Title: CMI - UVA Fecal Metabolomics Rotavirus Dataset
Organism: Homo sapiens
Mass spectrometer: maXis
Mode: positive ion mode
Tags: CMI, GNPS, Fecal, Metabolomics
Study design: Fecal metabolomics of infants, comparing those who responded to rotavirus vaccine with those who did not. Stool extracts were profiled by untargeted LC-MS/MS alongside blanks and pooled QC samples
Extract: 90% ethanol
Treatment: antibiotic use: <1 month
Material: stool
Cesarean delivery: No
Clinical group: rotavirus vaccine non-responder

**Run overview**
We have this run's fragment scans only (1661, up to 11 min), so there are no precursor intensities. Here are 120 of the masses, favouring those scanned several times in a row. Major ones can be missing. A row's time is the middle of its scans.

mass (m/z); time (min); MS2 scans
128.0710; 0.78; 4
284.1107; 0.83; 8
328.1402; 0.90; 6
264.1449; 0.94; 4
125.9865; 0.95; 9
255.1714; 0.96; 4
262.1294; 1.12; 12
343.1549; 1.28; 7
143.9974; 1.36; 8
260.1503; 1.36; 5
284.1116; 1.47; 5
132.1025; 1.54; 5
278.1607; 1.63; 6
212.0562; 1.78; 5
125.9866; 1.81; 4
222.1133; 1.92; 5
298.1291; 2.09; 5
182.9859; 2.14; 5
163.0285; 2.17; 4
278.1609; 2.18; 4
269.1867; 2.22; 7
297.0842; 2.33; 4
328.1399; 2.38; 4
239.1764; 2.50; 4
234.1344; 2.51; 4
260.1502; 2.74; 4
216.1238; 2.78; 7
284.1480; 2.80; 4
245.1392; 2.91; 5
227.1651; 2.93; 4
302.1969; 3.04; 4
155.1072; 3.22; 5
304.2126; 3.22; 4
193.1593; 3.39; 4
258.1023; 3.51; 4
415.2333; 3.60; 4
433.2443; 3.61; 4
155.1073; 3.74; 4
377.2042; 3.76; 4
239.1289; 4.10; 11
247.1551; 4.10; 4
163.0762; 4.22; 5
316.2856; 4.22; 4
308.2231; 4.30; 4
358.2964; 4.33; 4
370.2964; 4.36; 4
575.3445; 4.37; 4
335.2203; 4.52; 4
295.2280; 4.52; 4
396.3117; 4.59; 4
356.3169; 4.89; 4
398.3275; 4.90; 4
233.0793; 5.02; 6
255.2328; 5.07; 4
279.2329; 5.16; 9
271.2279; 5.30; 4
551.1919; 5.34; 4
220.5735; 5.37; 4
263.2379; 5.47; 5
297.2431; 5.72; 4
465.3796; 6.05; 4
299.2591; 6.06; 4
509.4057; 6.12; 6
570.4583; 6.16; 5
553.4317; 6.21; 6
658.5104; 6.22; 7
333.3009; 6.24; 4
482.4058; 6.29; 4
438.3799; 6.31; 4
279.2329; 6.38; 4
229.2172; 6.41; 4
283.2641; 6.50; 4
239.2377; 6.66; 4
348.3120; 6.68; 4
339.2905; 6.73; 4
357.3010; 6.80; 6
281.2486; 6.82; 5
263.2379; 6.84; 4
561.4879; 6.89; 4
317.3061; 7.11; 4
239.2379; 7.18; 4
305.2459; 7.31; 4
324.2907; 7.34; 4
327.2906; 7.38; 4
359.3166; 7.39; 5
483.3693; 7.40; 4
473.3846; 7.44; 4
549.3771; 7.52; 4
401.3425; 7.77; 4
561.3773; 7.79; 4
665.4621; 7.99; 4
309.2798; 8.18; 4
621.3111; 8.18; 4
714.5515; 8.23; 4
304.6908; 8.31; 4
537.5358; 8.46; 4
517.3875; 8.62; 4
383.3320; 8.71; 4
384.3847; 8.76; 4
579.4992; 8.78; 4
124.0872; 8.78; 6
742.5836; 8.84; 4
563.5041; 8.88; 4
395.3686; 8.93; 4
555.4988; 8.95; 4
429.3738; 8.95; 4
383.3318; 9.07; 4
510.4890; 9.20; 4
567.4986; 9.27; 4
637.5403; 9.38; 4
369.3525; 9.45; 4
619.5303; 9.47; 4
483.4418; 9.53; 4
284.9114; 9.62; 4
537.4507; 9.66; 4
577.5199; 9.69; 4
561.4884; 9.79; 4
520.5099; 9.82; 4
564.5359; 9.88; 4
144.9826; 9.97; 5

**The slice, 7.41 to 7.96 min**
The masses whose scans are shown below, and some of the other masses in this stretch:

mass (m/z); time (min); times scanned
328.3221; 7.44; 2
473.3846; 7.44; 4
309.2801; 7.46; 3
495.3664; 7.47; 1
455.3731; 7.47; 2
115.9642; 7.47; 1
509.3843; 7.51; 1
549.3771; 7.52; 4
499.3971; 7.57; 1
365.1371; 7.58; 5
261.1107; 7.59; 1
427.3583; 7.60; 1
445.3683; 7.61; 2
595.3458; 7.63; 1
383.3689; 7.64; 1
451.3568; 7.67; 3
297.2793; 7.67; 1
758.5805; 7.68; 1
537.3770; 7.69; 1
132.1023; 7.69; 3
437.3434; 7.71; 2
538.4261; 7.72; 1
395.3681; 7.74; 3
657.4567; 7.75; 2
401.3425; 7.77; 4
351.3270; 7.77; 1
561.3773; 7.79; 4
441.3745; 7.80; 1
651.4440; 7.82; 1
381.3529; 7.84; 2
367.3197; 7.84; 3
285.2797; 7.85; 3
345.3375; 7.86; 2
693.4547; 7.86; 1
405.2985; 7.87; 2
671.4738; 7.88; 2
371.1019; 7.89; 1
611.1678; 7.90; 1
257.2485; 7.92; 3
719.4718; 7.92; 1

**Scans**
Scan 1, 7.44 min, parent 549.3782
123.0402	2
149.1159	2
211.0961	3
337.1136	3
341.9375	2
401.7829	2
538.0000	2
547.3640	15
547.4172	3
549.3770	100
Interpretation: Unassigned.

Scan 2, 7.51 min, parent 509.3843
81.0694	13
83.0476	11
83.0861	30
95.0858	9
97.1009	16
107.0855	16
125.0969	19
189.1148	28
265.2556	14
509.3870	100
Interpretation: Ion formula probably C30H53O6+.

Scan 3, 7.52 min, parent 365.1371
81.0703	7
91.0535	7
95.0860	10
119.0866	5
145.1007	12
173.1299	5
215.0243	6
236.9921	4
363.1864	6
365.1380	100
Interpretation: Ion formula probably C20H22NaO5+. A better scan would help confirm this.

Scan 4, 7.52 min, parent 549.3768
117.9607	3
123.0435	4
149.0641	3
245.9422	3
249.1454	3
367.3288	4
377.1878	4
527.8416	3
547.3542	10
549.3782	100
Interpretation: No confident match or formula.

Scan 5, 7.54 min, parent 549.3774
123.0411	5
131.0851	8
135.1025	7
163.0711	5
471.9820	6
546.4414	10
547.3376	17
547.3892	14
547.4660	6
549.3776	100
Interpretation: Fragments with one fitting formula: 135.1025 C6H15O3+, 131.0851 C10H11+.

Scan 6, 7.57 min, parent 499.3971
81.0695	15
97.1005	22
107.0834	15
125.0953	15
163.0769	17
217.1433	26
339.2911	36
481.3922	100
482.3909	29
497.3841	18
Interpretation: Fragments with one fitting formula: 81.0695 C6H9+.

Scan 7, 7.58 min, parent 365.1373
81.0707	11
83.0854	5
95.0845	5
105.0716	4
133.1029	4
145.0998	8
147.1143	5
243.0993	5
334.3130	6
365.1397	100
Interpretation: Fragments with one fitting formula: 83.0854 C6H11+, 81.0707 C6H9+.

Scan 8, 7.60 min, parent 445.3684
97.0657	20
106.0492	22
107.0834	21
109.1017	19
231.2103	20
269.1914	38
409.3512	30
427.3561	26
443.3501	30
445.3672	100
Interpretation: Ion formula probably C29H49O3+.

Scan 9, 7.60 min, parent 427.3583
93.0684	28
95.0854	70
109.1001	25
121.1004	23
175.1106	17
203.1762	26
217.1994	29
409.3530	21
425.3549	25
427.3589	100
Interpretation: Ion formula C29H47O2+; adduct and structure open. Some main peaks are unassigned, so the spectrum may be mixed.

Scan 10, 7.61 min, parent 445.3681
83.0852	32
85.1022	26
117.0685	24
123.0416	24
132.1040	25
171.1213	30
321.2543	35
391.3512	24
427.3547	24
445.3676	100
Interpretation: Ion formula probably C29H49O3+. A better scan would help confirm this. Some main peaks are unassigned, so the spectrum may be mixed.

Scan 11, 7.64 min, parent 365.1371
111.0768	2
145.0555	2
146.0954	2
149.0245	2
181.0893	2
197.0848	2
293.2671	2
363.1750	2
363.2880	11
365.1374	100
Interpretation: Ion formula probably C20H22NaO5+. A better scan would help confirm this.

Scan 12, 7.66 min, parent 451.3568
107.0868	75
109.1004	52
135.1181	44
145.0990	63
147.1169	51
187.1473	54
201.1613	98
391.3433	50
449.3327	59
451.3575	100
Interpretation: Ion formula probably C31H47O2+. Some main peaks are unassigned, so the spectrum may be mixed.

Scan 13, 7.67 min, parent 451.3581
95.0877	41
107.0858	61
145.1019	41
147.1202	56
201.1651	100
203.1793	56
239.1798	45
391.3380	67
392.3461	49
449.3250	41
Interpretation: Fragments with one fitting formula: 145.1019 C11H13+, 107.0858 C8H11+.

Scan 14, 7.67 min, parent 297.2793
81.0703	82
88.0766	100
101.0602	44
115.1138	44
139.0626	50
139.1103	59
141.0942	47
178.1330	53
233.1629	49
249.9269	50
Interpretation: Ion formula probably C19H37O2+. Some main peaks are unassigned, so the spectrum may be mixed.

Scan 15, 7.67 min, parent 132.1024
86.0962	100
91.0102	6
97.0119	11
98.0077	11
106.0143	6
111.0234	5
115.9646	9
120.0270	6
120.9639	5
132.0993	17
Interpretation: [M+H]+ of C6H13NO2; a weak lead is Leucine, CC(C)CC(N)C(=O)O or something close to it. (p = 0.51). Class: Carboxylic acids and derivatives.
Peak formulas, by exact mass:
  86.0962: C5H12N+ (loss of CH2O2)

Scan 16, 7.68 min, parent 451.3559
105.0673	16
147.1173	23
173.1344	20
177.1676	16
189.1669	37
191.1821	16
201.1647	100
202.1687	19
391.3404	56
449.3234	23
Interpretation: Ion formula C31H47O2+; adduct and structure open. A better scan would help confirm this.

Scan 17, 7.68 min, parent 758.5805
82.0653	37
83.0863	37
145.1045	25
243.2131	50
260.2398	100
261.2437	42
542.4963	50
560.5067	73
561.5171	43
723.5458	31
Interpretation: Fragments with one fitting formula: 83.0863 C6H11+, 82.0653 C5H8N+.

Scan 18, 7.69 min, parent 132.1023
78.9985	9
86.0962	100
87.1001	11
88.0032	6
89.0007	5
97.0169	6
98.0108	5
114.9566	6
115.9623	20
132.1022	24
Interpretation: [M+H]+ of C6H13NO2; a weak lead is Leucine, CC(C)CC(N)C(=O)O or something close to it. (p = 0.51).
Peak formulas, by exact mass:
  132.1022: C6H14NO2+ (precursor)
  86.0962: C5H12N+ (loss of CH2O2)

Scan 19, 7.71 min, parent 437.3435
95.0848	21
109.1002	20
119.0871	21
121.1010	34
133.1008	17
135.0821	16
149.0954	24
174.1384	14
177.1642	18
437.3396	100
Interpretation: Ion formula probably C30H45O2+.

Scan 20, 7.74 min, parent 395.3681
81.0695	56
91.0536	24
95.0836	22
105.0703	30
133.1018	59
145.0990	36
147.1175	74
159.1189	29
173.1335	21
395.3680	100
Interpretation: Ion formula probably C29H47+.

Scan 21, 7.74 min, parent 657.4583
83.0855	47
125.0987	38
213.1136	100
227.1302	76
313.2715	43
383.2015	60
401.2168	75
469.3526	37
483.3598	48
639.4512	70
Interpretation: Fragments with one fitting formula: 83.0855 C6H11+.

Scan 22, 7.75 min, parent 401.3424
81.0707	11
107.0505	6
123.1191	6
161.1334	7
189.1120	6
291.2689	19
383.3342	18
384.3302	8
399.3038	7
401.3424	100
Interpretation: Likely formula C27H44O2 ([M+H]+, ion C27H45O2+).

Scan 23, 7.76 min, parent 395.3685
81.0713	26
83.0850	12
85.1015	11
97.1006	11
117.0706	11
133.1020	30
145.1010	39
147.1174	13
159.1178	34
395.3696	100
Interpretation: Fragments with one fitting formula: 159.1178 C12H15+, 147.1174 C11H15+, 145.1010 C11H13+, 133.1020 C10H13+, 117.0706 C9H9+, 97.1006 C7H13+, 85.1015 C6H13+, 83.0850 C6H11+.

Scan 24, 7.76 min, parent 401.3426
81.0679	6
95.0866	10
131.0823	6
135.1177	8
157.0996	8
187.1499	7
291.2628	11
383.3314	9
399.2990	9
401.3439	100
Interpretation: Neutral losses: H2O to 383.3314. Fragments with one fitting formula: 135.1177 C10H15+.

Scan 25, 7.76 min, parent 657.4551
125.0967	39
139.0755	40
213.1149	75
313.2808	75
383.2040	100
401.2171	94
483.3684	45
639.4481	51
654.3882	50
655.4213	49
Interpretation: Fragments with one fitting formula: 125.0967 C8H13O+.

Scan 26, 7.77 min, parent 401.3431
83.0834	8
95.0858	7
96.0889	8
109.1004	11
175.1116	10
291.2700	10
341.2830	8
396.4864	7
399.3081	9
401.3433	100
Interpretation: Ion formula probably C27H45O2+.

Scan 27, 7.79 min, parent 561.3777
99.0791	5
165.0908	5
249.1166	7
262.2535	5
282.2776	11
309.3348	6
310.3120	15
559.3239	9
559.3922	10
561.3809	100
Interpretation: Unknown.

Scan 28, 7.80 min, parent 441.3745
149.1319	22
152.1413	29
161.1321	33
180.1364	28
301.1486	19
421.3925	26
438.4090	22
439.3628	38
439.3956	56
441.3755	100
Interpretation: Ion formula probably C30H49O2+. Some main peaks are unassigned, so the spectrum may be mixed.

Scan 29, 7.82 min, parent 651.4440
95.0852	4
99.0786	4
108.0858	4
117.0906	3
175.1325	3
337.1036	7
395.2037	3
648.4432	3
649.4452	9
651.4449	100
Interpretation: Fragments with one fitting formula: 95.0852 C7H11+.

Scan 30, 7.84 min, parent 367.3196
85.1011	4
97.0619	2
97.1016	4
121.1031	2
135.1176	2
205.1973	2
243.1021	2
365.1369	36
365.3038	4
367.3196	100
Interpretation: Ion formula C21H44NaO3+; adduct and structure open. Another ion of the same compound would help confirm this.

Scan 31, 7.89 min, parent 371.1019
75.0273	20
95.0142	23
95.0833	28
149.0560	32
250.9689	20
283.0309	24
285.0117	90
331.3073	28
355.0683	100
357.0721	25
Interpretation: No annotation.

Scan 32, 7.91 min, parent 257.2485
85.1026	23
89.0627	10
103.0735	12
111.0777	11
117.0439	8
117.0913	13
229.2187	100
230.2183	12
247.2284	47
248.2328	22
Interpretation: Ion formula C16H33O2+; adduct and structure open. Some main peaks are unassigned, so the spectrum may be mixed.

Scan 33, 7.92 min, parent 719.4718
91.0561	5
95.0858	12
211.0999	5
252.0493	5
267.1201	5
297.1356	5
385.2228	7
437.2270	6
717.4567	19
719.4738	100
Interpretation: Fragments with one fitting formula: 95.0858 C7H11+.

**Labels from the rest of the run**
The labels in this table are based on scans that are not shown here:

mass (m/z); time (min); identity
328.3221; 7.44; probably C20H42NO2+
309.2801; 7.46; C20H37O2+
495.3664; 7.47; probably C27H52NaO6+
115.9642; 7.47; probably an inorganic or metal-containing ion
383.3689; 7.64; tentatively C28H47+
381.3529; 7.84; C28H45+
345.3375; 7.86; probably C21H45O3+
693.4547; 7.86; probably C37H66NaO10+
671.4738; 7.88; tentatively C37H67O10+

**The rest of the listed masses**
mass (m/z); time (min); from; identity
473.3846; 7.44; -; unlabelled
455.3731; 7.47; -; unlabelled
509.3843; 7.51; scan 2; tentatively C30H53O6+
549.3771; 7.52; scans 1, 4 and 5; unlabelled
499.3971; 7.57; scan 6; unlabelled
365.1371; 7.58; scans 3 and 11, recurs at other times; tentatively C20H22NaO5+ (perhaps background, or a peak's tail)
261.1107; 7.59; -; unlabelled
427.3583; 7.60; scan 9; probably C29H47O2+ (the spectrum may be mixed)
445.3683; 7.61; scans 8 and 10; tentatively C29H49O3+
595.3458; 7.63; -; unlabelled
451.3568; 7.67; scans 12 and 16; tentatively C31H47O2+ (the spectrum may be mixed)
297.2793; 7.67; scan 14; tentatively C19H37O2+ (the spectrum may be mixed)
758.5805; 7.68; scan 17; unlabelled
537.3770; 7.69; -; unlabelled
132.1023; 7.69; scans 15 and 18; tentatively Leucine or an isomer, C6H13NO2 [M+H]+
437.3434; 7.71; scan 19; tentatively C30H45O2+
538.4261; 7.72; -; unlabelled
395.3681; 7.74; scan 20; tentatively C29H47+
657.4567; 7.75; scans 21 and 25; unlabelled
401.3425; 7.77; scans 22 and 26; probably C27H44O2 [M+H]+
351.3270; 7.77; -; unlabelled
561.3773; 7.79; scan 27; unlabelled
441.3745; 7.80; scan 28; tentatively C30H49O2+ (the spectrum may be mixed)
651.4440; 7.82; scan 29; unlabelled
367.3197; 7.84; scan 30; probably C21H44NaO3+
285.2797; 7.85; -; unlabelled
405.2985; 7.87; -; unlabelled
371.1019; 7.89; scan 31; unlabelled
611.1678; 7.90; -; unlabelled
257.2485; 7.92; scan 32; probably C16H33O2+ (the spectrum may be mixed)
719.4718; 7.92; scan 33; unlabelled